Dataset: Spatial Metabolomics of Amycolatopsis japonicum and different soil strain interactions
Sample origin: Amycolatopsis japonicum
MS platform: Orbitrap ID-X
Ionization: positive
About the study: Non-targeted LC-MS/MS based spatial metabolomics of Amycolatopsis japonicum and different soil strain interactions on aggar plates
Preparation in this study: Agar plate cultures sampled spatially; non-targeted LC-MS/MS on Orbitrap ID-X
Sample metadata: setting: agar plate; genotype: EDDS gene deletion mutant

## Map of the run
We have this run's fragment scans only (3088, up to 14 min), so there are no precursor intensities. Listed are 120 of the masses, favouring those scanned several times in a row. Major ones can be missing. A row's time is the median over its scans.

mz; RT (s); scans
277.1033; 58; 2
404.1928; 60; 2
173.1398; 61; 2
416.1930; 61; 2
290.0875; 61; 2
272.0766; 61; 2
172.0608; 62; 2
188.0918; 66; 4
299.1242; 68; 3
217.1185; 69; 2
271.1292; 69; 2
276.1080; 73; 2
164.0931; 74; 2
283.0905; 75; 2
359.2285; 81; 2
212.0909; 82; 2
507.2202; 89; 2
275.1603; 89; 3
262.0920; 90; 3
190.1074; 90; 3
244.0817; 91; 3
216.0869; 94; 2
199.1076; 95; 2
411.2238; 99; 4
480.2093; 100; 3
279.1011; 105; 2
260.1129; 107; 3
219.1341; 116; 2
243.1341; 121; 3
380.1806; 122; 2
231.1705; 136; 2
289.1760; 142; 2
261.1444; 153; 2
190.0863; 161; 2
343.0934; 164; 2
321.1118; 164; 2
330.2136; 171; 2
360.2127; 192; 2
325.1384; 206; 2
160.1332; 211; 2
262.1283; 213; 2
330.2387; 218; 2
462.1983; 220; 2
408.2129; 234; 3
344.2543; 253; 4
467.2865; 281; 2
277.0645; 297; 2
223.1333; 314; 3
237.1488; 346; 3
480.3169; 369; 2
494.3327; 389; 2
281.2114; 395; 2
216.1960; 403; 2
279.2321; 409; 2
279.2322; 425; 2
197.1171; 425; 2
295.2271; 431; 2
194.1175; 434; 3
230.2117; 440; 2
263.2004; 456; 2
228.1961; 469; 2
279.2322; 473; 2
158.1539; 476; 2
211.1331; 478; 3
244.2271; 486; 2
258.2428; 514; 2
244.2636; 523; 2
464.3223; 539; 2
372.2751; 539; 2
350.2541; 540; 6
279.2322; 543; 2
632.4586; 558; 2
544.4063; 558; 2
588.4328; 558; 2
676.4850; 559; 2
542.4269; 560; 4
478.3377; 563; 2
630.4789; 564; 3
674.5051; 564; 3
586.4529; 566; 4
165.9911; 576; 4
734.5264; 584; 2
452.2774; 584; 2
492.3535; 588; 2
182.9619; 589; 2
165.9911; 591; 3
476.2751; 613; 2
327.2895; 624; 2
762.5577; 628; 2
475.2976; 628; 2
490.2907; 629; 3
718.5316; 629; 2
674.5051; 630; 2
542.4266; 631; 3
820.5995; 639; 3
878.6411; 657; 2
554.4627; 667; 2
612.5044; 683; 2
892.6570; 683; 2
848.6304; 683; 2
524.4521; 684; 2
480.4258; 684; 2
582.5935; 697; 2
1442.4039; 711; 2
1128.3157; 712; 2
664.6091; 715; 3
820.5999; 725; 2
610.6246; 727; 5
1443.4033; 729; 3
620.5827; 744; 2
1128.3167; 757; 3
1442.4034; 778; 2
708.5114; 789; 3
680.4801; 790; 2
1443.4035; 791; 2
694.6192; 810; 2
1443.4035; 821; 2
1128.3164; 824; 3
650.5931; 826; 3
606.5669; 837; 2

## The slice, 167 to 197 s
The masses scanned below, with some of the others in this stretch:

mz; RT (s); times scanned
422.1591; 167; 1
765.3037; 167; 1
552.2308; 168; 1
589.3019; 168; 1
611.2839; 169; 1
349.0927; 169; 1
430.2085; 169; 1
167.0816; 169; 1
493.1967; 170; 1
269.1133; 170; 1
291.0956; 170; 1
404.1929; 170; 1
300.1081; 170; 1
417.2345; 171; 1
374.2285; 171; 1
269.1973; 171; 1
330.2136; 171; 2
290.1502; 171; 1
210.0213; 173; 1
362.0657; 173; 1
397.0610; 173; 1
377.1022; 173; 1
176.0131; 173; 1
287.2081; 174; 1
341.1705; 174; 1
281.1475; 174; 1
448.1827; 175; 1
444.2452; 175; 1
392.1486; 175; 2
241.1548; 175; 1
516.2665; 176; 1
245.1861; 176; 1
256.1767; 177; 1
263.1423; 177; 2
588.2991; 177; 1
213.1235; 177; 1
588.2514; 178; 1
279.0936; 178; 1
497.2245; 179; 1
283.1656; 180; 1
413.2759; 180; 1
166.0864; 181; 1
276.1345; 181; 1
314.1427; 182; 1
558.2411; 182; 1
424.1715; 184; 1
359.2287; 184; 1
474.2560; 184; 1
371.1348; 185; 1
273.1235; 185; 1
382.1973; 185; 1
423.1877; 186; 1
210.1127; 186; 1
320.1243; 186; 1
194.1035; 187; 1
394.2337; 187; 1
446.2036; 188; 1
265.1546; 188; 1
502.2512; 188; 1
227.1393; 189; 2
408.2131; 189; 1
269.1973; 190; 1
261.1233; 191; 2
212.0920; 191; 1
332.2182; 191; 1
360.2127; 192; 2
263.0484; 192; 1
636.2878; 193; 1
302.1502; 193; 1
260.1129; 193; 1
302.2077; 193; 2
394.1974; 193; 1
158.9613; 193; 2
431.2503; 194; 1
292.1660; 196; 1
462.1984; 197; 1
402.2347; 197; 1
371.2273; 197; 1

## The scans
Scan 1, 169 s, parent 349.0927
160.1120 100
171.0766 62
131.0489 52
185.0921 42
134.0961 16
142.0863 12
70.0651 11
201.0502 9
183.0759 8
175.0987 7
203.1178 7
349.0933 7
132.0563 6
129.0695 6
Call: Fragments with one fitting formula: 171.0766 C7H11N2O3+, 160.1120 C11H14N+, 142.0863 C7H12NO2+, 134.0961 C9H12N+, 129.0695 C10H9+, 70.0651 C4H8N+. Ranked ion formulas (unconfirmed): C9H23N2O8P2+ 0.12.

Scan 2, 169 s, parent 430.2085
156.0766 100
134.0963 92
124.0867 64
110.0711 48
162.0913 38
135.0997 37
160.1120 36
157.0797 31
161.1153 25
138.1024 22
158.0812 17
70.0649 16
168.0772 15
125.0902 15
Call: Fragments with one fitting formula: 160.1120 C11H14N+, 158.0812 C7H12NO3+, 156.0766 C6H10N3O2+, 138.1024 C7H12N3+, 134.0963 C9H12N+, 124.0867 C6H10N3+, 110.0711 C5H8N3+, 70.0649 C4H8N+. Possible markers: 110.0711 (histidine immonium), 70.0649 (proline immonium). Ranked ion formulas (unconfirmed): C21H28N5O5+ 0.29.

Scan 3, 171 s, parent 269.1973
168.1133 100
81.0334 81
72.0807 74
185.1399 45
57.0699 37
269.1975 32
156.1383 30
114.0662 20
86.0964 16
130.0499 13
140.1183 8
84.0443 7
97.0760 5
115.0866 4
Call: Fragments with one fitting formula: 156.1383 C9H18NO+, 140.1183 C7H14N3+, 114.0662 C4H8N3O+, 97.0760 C5H9N2+, 86.0964 C5H12N+, 84.0443 C4H6NO+, 72.0807 C4H10N+, 57.0699 C4H9+. Possible markers: 86.0964 (leucine or isoleucine immonium). Ranked ion formulas (unconfirmed): C13H25N4O2+ 0.47.

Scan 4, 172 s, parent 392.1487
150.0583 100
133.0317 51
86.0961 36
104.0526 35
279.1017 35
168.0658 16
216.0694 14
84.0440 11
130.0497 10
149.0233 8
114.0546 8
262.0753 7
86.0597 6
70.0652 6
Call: Ion C15H26N3O7S+, likely [M+H]+ of C15H25N3O7S; structure open. (p = 0.95). Class: Carboxylic acids and derivatives.
Fragment ions:
- 216.0694: C9H14NO3S+
- 168.0658: C8H10NO3+
- 150.0583: C5H12NO2S+
- 149.0233: C8H5O3+
- 133.0317: C5H9O2S+
- 130.0497: C5H8NO3+
- 114.0546: C5H8NO2+
- 104.0526: C4H10NS+
- 86.0961: C5H12N+
- 86.0597: C4H8NO+
- 84.0440: C4H6NO+
- 70.0652: C4H8N+
Structure candidates for C15H25N3O7S [M+H]+, most likely first:
- CSCCC(NC(=O)CCC(NC(=O)C(C)NC(C)=O)C(=O)O)C(=O)O (in silico) (0.16)
- other (0.84)

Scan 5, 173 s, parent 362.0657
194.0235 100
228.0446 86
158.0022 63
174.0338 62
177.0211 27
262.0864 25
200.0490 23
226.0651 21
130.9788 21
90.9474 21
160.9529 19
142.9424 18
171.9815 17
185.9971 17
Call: Likely iron adduct ion: FeC13H22O8+. (p = 0.84)

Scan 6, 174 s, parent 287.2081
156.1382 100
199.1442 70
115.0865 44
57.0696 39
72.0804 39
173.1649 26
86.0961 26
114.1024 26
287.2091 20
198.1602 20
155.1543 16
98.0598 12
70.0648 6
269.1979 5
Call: Ion formula probably C13H27N4O3+. (p = 0.51).
Fragment ions:
- 287.2091: C13H27N4O3+ precursor
- 199.1442: C10H19N2O2+
- 198.1602: C10H20N3O+
- 173.1649: C9H21N2O+
- 156.1382: C9H18NO+
- 155.1543: C9H19N2+
- 115.0865: C5H11N2O+
- 114.1024: C5H12N3+
- 98.0598: C5H8NO+
- 86.0961: C5H12N+
- 72.0804: C4H10N+
- 70.0648: C4H8N+
- 57.0696: C4H9+

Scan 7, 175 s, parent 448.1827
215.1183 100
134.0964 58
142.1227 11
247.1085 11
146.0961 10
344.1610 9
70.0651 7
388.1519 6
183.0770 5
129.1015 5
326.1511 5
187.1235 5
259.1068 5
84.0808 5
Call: Fragments with one fitting formula: 146.0961 C10H12N+, 142.1227 C8H16NO+, 134.0964 C9H12N+, 70.0651 C4H8N+.

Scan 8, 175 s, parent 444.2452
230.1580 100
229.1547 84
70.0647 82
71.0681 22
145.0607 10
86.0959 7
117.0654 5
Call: Ion C19H34N5O7+, likely [M+H]+ of C19H33N5O7; structure open. (p = 0.94). Class: Polypeptides.
Fragment ions:
- 229.1547: C11H21N2O3+
- 145.0607: C5H9N2O3+
- 117.0654: C4H9N2O2+
- 86.0959: C5H12N+
- 70.0647: C4H8N+

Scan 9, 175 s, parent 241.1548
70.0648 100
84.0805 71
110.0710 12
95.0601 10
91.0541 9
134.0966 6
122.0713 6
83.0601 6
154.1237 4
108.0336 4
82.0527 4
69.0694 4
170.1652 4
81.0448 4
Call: Ion formula probably C12H21N2O3+. (p = 0.84).
Fragment ions:
- 134.0966: C9H12N+
- 95.0601: C5H7N2+
- 91.0541: C7H7+
- 84.0805: C5H10N+
- 83.0601: C4H7N2+
- 70.0648: C4H8N+

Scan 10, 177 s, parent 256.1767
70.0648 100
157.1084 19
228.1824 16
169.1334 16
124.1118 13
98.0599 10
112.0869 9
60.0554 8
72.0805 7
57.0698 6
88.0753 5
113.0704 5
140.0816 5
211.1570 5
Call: Ion formula probably C11H22N5O2+. The call may need more than this one scan. (p = 0.75).
Fragment ions:
- 228.1824: C10H22N5O+
- 169.1334: C9H17N2O+
- 157.1084: C6H13N4O+
- 140.0816: C6H10N3O+
- 124.1118: C8H14N+
- 113.0704: C5H9N2O+
- 112.0869: C5H10N3+
- 98.0599: C5H8NO+
- 88.0753: C4H10NO+
- 72.0805: C4H10N+
- 70.0648: C4H8N+
- 57.0698: C4H9+
Structure candidates for C11H21N5O2 [M+H]+, most likely first:
- NC(N)=NCCCCNC(=O)C1CCCN1C=O (0.24)
- other (0.76)

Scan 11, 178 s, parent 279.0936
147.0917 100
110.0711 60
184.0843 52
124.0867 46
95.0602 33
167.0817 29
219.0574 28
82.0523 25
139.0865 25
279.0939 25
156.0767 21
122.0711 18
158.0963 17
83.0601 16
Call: Fragments with one fitting formula: 167.0817 C8H11N2O2+, 147.0917 C9H11N2+, 139.0865 C7H11N2O+, 95.0602 C5H7N2+, 83.0601 C4H7N2+.

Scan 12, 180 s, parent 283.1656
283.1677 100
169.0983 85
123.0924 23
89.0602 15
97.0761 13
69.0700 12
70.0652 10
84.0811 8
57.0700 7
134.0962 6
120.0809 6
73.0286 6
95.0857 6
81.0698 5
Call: Fragments with one fitting formula: 134.0962 C9H12N+, 120.0809 C8H10N+, 97.0761 C5H9N2+, 95.0857 C7H11+, 89.0602 C4H9O2+, 84.0811 C5H10N+, 81.0698 C6H9+, 73.0286 C3H5O2+, 70.0652 C4H8N+, 69.0700 C5H9+, 57.0700 C4H9+. Possible markers: 89.0602 (polyethylene glycol unit).

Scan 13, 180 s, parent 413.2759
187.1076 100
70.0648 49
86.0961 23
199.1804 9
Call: Tentatively CCC(C)C(NC(=O)C(N)CC(C)C)C(=O)N1CCCC1C(=O)NC(C)C(=O)O or a related isomer (C20H36N4O5, [M+H]+). (p = 0.52).
Fragment ions:
- 199.1804: C11H23N2O+
- 187.1076: C8H15N2O3+
- 86.0961: C5H12N+
- 70.0648: C4H8N+
Structure candidates for C20H36N4O5 [M+H]+, most likely first:
- CCC(C)C(NC(=O)C(N)CC(C)C)C(=O)N1CCCC1C(=O)NC(C)C(=O)O (0.18)
- CCC(C)C(N)C(=O)NC(C(=O)N1CCCC1C(=O)NC(C)C(=O)O)C(C)CC (in silico) (0.06)
- other (0.76)

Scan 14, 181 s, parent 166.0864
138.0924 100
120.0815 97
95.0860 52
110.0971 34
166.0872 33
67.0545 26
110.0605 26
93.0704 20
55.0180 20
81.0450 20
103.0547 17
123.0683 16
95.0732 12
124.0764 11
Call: The ion is C9H12NO2+. May be an in-source fragment. (p = 1.00).
Fragment ions:
- 166.0872: C9H12NO2+ precursor
- 124.0764: C7H10NO+
- 123.0683: C7H9NO+•
- 120.0815: C8H10N+
- 110.0971: C7H12N+
- 110.0605: C6H8NO+
- 103.0547: C8H7+
- 95.0860: C7H11+
- 93.0704: C7H9+
- 67.0545: C5H7+
- 55.0180: C3H3O+

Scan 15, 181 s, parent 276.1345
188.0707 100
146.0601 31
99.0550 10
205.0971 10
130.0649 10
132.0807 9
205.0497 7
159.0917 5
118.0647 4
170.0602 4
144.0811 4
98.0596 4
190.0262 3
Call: Tentatively Alanyl-tryptophan, CC(N)C(=O)NC(Cc1c[nH]c2ccccc12)C(=O)O or a related isomer (C14H17N3O3, [M+H]+). (p = 0.66). Class: Carboxylic acids and derivatives.
Fragment ions:
- 205.0971: C11H13N2O2+
- 188.0707: C11H10NO2+
- 159.0917: C10H11N2+
- 146.0601: C9H8NO+
- 132.0807: C9H10N+
- 130.0649: C9H8N+
- 118.0647: C8H8N+
- 99.0550: C4H7N2O+

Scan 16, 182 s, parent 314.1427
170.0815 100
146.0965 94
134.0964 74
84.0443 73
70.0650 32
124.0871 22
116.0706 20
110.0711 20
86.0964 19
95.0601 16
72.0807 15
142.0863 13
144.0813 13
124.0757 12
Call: Fragments with one fitting formula: 170.0815 C8H12NO3+, 146.0965 C10H12N+, 142.0863 C7H12NO2+, 134.0964 C9H12N+, 124.0871 C6H10N3+, 124.0757 C7H10NO+, 116.0706 C5H10NO2+, 110.0711 C5H8N3+, 95.0601 C5H7N2+, 86.0964 C5H12N+, 84.0443 C4H6NO+, 72.0807 C4H10N+, 70.0650 C4H8N+. Possible markers: 110.0711 (histidine immonium), 86.0964 (leucine or isoleucine immonium), 84.0443 (glutamate or glutamine fragment). Ranked ion formulas (unconfirmed): C15H24NO4S+ 0.22.

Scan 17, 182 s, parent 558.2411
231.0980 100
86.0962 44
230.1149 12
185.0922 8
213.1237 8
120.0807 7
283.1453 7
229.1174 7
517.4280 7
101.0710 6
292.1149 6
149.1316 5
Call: Ion formula probably C23H36N5O11+. This ion alone may not settle the call. (p = 0.57).
Fragment ions:
- 231.0980: C9H15N2O5+
- 229.1174: C10H17N2O4+
- 213.1237: C10H17N2O3+
- 185.0922: C8H13N2O3+
- 149.1316: C11H17+
- 120.0807: C8H10N+
- 101.0710: C4H9N2O+
- 86.0962: C5H12N+

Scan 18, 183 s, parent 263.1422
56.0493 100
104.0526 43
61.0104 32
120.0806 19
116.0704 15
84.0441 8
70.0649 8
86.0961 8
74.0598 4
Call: Ion C11H23N2O3S+, likely [M+H]+ of C11H22N2O3S; structure open. (p = 0.97). Class: Carboxylic acids and derivatives.
Fragment ions:
- 120.0806: C8H10N+
- 116.0704: C5H10NO2+
- 104.0526: C4H10NS+
- 86.0961: C5H12N+
- 84.0441: C4H6NO+
- 74.0598: C3H8NO+
- 70.0649: C4H8N+
- 61.0104: C2H5S+
- 56.0493: C3H6N+

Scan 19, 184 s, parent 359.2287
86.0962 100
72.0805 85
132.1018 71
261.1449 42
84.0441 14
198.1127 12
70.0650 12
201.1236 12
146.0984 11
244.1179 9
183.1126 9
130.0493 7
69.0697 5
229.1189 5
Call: Ion C16H31N4O5+, likely [M+H]+ of C16H30N4O5; structure open. (p = 0.79).
Fragment ions:
- 261.1449: C11H21N2O5+
- 244.1179: C11H18NO5+
- 229.1189: C10H17N2O4+
- 201.1236: C9H17N2O3+
- 198.1127: C10H16NO3+
- 183.1126: C9H15N2O2+
- 132.1018: C6H14NO2+
- 130.0493: C5H8NO3+
- 86.0962: C5H12N+
- 84.0441: C4H6NO+
- 72.0805: C4H10N+
- 70.0650: C4H8N+
- 69.0697: C5H9+
Structure candidates for C16H30N4O5 [M+H]+, most likely first:
- Val-Ile-Gln, CCC(C)C(NC(=O)C(N)C(C)C)C(=O)NC(CCC(N)=O)C(=O)O (0.10)
- Gln-Val-Ile, CCC(C)C(NC(=O)C(NC(=O)C(N)CCC(N)=O)C(C)C)C(=O)O (0.09)
- Leu-Val-Gln, CC(C)CC(N)C(=O)NC(C(=O)NC(CCC(N)=O)C(=O)O)C(C)C (0.06)
- CCC(C)C(NC(=O)C(C)NC(=O)CNC(=O)C(N)C(C)C)C(=O)O (in silico) (0.04)
- other (0.71)

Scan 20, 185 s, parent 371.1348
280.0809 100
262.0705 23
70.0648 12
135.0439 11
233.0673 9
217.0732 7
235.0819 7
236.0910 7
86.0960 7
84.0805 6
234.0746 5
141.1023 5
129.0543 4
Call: Fragments with one fitting formula: 86.0960 C5H12N+, 84.0805 C5H10N+, 70.0648 C4H8N+.

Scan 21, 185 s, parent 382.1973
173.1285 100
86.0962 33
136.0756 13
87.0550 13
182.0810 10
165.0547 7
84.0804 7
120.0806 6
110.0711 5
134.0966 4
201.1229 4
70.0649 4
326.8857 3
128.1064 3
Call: Ion C18H28N3O6+, likely [M+H]+ of C18H27N3O6; structure open. (p = 0.98). Class: Polypeptides.
Fragment ions:
- 201.1229: C9H17N2O3+
- 182.0810: C9H12NO3+
- 173.1285: C8H17N2O2+
- 165.0547: C9H9O3+
- 136.0756: C8H10NO+
- 134.0966: C9H12N+
- 120.0806: C8H10N+
- 110.0711: C5H8N3+
- 87.0550: C3H7N2O+
- 86.0962: C5H12N+
- 84.0804: C5H10N+
- 70.0649: C4H8N+

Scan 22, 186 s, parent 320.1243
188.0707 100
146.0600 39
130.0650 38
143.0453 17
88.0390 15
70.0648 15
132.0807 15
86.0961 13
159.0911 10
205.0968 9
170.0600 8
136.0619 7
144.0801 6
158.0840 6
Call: Tentatively aspartyltryptophan, NC(CC(=O)O)C(=O)NC(Cc1c[nH]c2ccccc12)C(=O)O or a related isomer (C15H17N3O5, [M+H]+). (p = 0.60). Class: Carboxylic acids and derivatives.
Fragment ions:
- 205.0968: C11H13N2O2+
- 188.0707: C11H10NO2+
- 170.0600: C11H8NO+
- 159.0911: C10H11N2+
- 146.0600: C9H8NO+
- 144.0801: C10H10N+
- 143.0453: C5H7N2O3+
- 132.0807: C9H10N+
- 130.0650: C9H8N+
- 88.0390: C3H6NO2+
- 86.0961: C5H12N+
- 70.0648: C4H8N+

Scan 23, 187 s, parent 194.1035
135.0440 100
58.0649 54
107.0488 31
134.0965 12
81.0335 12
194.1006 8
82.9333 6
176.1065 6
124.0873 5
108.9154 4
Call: The ion is C8H12N5O+. This scan alone may not settle the call.

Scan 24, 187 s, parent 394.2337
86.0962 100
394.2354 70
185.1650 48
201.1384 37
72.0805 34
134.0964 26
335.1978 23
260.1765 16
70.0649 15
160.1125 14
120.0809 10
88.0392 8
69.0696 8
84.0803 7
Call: Ion formula probably C20H32N3O5+. (p = 0.58).
Fragment ions:
- 394.2354: C20H32N3O5+ precursor
- 260.1765: C17H24O2+•
- 201.1384: C13H17N2+
- 185.1650: C10H21N2O+
- 160.1125: C11H14N+
- 134.0964: C9H12N+
- 120.0809: C8H10N+
- 88.0392: C3H6NO2+
- 86.0962: C5H12N+
- 84.0803: C5H10N+
- 72.0805: C4H10N+
- 70.0649: C4H8N+
- 69.0696: C5H9+

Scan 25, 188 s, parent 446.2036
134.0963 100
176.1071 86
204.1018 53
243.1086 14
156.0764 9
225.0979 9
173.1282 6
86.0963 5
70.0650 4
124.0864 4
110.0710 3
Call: Fragments with one fitting formula: 173.1282 C8H17N2O2+, 156.0764 C6H10N3O2+, 134.0963 C9H12N+, 86.0963 C5H12N+. Ranked ion formulas (unconfirmed): C21H28N5O6+ 0.43.

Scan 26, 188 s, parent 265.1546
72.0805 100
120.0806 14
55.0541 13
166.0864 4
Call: [M+H]+ of C14H20N2O3; probably Valylphenylalanine, CC(C)C(N)C(=O)NC(Cc1ccccc1)C(=O)O or a near isomer. (p = 0.77).
Fragment ions:
- 166.0864: C9H12NO2+
- 120.0806: C8H10N+
- 72.0805: C4H10N+
- 55.0541: C4H7+

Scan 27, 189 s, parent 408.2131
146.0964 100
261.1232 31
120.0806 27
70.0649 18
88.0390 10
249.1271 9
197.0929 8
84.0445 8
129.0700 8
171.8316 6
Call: Ion C20H30N3O6+, likely [M+H]+ of C20H29N3O6; structure open. This scan alone may not settle the call. (p = 0.82).
Fragment ions:
- 261.1232: C14H17N2O3+
- 249.1271: C18H17O+
- 146.0964: C10H12N+
- 129.0700: C10H9+
- 120.0806: C8H10N+
- 88.0390: C3H6NO2+
- 84.0445: C4H6NO+
- 70.0649: C4H8N+
Structure candidates for C20H29N3O6 [M+H]+, most likely first:
- Leu-Phe-Glu, CC(C)CC(N)C(=O)NC(Cc1ccccc1)C(=O)NC(CCC(=O)O)C(=O)O (0.22)
- Ile-Phe-Glu, CCC(C)C(N)C(=O)NC(Cc1ccccc1)C(=O)NC(CCC(=O)O)C(=O)O (0.14)
- other (0.64)

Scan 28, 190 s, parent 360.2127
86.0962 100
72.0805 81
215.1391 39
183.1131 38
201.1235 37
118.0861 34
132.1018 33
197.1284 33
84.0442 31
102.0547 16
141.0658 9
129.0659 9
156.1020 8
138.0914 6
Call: Tentatively Glu-Val-Leu, CC(C)CC(NC(=O)C(NC(=O)C(N)CCC(=O)O)C(C)C)C(=O)O or a related isomer (C16H29N3O6, [M+H]+). (p = 0.52). Class: Polypeptides.
Fragment ions:
- 215.1391: C10H19N2O3+
- 201.1235: C9H17N2O3+
- 197.1284: C10H17N2O2+
- 183.1131: C9H15N2O2+
- 156.1020: C8H14NO2+
- 141.0658: C6H9N2O2+
- 138.0914: C8H12NO+
- 132.1018: C6H14NO2+
- 129.0659: C5H9N2O2+
- 118.0861: C5H12NO2+
- 102.0547: C4H8NO2+
- 86.0962: C5H12N+
- 84.0442: C4H6NO+
- 72.0805: C4H10N+

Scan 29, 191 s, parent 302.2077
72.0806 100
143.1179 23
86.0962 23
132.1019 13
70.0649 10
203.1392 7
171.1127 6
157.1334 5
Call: Ion C14H28N3O4+, likely [M+H]+ of C14H27N3O4; structure open. (p = 0.96).
Fragment ions:
- 203.1392: C9H19N2O3+
- 171.1127: C8H15N2O2+
- 157.1334: C8H17N2O+
- 143.1179: C7H15N2O+
- 132.1019: C6H14NO2+
- 86.0962: C5H12N+
- 72.0806: C4H10N+
- 70.0649: C4H8N+
Structure candidates for C14H27N3O4 [M+H]+, most likely first:
- Ala-Val-Ile, CCC(C)C(NC(=O)C(NC(=O)C(C)N)C(C)C)C(=O)O (0.17)
- Ala-Val-Leu, CC(C)CC(NC(=O)C(NC(=O)C(C)N)C(C)C)C(=O)O (0.12)
- other (0.71)

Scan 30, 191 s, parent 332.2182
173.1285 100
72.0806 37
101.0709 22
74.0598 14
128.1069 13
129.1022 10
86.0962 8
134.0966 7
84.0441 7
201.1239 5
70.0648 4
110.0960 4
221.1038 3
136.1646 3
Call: Ion C15H30N3O5+, likely [M+H]+ of C15H29N3O5; structure open. (p = 0.98).
Fragment ions:
- 201.1239: C9H17N2O3+
- 173.1285: C8H17N2O2+
- 134.0966: C9H12N+
- 129.1022: C6H13N2O+
- 128.1069: C7H14NO+
- 101.0709: C4H9N2O+
- 86.0962: C5H12N+
- 84.0441: C4H6NO+
- 74.0598: C3H8NO+
- 72.0806: C4H10N+
- 70.0648: C4H8N+
Structure candidates for C15H29N3O5 [M+H]+, most likely first:
- Thr-Val-Leu, CC(C)CC(NC(=O)C(NC(=O)C(N)C(C)O)C(C)C)C(=O)O (0.21)
- Thr-Val-Ile, CCC(C)C(NC(=O)C(NC(=O)C(N)C(C)O)C(C)C)C(=O)O (0.09)
- other (0.70)

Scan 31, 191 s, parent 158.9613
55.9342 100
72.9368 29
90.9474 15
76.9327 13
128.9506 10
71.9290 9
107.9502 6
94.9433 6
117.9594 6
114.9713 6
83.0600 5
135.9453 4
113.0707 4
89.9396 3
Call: Reads as salt cluster ion. (p = 0.80)

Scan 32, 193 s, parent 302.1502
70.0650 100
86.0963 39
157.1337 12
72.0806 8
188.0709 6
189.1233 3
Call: [M+H]+ of C16H19N3O3; probably prolyltryptophan, O=C(O)C(Cc1c[nH]c2ccccc12)NC(=O)C1CCCN1 or a near isomer. (p = 0.71).
Fragment ions:
- 188.0709: C11H10NO2+
- 86.0963: C5H12N+
- 72.0806: C4H10N+
- 70.0650: C4H8N+

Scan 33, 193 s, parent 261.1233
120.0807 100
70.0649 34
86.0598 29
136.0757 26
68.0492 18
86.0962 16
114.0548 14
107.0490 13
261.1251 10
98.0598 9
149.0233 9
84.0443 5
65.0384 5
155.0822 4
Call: Ion C14H17N2O3+, likely [M+H]+ of C14H16N2O3; structure open. (p = 0.93).
Fragment ions:
- 261.1251: C14H17N2O3+ precursor
- 155.0822: C7H11N2O2+
- 149.0233: C8H5O3+
- 136.0757: C8H10NO+
- 120.0807: C8H10N+
- 114.0548: C5H8NO2+
- 107.0490: C7H7O+
- 98.0598: C5H8NO+
- 86.0962: C5H12N+
- 86.0598: C4H8NO+
- 84.0443: C4H6NO+
- 70.0649: C4H8N+
- 68.0492: C4H6N+
- 65.0384: C5H5+

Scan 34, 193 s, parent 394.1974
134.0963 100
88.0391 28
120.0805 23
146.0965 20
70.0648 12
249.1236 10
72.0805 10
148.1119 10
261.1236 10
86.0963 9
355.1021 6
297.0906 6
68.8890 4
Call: Ion formula probably C19H28N3O6+. (p = 0.65).
Fragment ions:
- 261.1236: C14H17N2O3+
- 249.1236: C13H17N2O3+
- 148.1119: C10H14N+
- 146.0965: C10H12N+
- 134.0963: C9H12N+
- 120.0805: C8H10N+
- 88.0391: C3H6NO2+
- 86.0963: C5H12N+
- 72.0805: C4H10N+
- 70.0648: C4H8N+

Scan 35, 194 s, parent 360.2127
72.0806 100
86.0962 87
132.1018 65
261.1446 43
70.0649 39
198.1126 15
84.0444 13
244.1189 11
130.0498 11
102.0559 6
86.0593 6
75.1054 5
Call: Ion C16H30N3O6+, likely [M+H]+ of C16H29N3O6; structure open. (p = 0.99).
Fragment ions:
- 261.1446: C11H21N2O5+
- 198.1126: C10H16NO3+
- 132.1018: C6H14NO2+
- 130.0498: C5H8NO3+
- 86.0962: C5H12N+
- 86.0593: C4H8NO+
- 84.0444: C4H6NO+
- 72.0806: C4H10N+
- 70.0649: C4H8N+

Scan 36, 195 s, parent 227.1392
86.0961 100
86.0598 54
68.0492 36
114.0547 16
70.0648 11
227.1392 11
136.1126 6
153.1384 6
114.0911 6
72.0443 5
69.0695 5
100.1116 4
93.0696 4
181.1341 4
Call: C11H18N2O3, [M+H]+: cyclo(L-Leu-L-4-Hyp) or an isomer (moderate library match). CC(C)CC1NC(=O)C2CC(O)CN2C1=O.
Fragment ions:
- 227.1392: C11H19N2O3+ precursor
- 181.1341: C10H17N2O+
- 153.1384: C9H17N2+
- 136.1126: C9H14N+
- 114.0911: C6H12NO+
- 114.0547: C5H8NO2+
- 93.0696: C7H9+
- 86.0961: C5H12N+
- 86.0598: C4H8NO+
- 72.0443: C3H6NO+
- 70.0648: C4H8N+
- 69.0695: C5H9+
- 68.0492: C4H6N+

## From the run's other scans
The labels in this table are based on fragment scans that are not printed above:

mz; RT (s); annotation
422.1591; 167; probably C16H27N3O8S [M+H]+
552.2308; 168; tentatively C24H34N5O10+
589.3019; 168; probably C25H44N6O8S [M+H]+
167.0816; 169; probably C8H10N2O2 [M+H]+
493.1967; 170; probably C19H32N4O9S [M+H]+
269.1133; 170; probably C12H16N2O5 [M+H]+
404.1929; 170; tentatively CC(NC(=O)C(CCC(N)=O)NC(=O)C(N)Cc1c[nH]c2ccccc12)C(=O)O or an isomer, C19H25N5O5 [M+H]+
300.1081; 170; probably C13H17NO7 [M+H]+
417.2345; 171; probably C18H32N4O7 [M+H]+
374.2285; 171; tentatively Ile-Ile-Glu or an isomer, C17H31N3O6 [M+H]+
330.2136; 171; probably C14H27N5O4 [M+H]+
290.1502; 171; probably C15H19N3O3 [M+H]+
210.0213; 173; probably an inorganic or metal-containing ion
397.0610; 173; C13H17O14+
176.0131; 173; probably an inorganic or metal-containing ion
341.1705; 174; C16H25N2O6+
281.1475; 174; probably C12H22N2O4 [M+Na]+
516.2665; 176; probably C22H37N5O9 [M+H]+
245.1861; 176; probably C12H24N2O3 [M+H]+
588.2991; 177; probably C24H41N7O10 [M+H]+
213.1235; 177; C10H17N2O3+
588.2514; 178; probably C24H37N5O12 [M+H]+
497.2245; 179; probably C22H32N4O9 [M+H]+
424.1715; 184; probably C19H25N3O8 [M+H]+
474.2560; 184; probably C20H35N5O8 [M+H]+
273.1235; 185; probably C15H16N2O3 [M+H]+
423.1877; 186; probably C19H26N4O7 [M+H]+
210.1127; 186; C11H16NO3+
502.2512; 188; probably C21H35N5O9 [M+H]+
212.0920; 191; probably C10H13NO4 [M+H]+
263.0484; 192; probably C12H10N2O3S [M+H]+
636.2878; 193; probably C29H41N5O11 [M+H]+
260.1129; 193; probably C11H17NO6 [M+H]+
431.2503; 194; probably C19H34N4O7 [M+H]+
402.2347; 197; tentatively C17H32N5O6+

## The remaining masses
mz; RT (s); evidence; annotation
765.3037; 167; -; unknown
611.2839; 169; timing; probably [M+Na]+ of the molecule that gives 589.3019 (C25H44N6O8S)
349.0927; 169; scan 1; unknown
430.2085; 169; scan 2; unknown
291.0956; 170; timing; probably [M+Na]+ of the molecule that gives 269.1133 (C12H16N2O5)
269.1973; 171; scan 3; unknown
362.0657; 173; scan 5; probably an iron adduct ion
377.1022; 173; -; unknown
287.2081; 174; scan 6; tentatively C13H27N4O3+
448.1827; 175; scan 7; unknown
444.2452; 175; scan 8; probably C19H33N5O7 [M+H]+
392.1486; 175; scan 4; probably C15H25N3O7S [M+H]+
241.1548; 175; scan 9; tentatively C12H21N2O3+
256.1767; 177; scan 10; tentatively C11H22N5O2+
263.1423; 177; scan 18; probably C11H22N2O3S [M+H]+
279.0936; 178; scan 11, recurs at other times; unknown (perhaps background, or a peak's tail)
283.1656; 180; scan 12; unknown
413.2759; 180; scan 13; tentatively CCC(C)C(NC(=O)C(N)CC(C)C)C(=O)N1CCCC1C(=O)NC(C)C(=O)O or an isomer, C20H36N4O5 [M+H]+
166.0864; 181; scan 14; C9H12NO2+
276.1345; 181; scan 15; tentatively Alanyl-tryptophan or an isomer, C14H17N3O3 [M+H]+
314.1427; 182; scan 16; unknown
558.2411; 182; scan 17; tentatively C23H36N5O11+
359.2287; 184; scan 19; probably C16H30N4O5 [M+H]+
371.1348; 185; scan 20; unknown
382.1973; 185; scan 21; probably C18H27N3O6 [M+H]+
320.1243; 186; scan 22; tentatively aspartyltryptophan or an isomer, C15H17N3O5 [M+H]+
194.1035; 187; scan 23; probably C8H12N5O+
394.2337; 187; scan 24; tentatively C20H32N3O5+
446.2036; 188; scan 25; unknown
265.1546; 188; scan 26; likely Valylphenylalanine or an isomer, C14H20N2O3 [M+H]+
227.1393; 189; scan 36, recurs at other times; tentatively cyclo(L-Leu-L-4-Hyp) or an isomer, C11H18N2O3 [M+H]+ (perhaps background, or a peak's tail)
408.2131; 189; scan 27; probably C20H29N3O6 [M+H]+
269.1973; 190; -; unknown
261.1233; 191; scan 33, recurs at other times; probably C14H16N2O3 [M+H]+ (perhaps background, or a peak's tail)
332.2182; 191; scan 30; probably C15H29N3O5 [M+H]+
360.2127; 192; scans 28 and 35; tentatively Glu-Val-Leu or an isomer, C16H29N3O6 [M+H]+
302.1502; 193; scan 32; likely prolyltryptophan or an isomer, C16H19N3O3 [M+H]+
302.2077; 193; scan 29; probably C14H27N3O4 [M+H]+
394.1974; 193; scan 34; tentatively C19H28N3O6+
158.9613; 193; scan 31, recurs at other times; probably a salt cluster ion (perhaps background, or a peak's tail)
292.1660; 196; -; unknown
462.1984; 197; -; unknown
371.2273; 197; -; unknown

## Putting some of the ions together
- At 168 s, 2 masses probably come from one molecule, C25H44N6O8S: 589.3019 [M+H]+ and 611.2839 [M+Na]+.
- At 170 s, 2 masses probably come from one molecule, C12H16N2O5: 269.1133 [M+H]+ and 291.0956 [M+Na]+.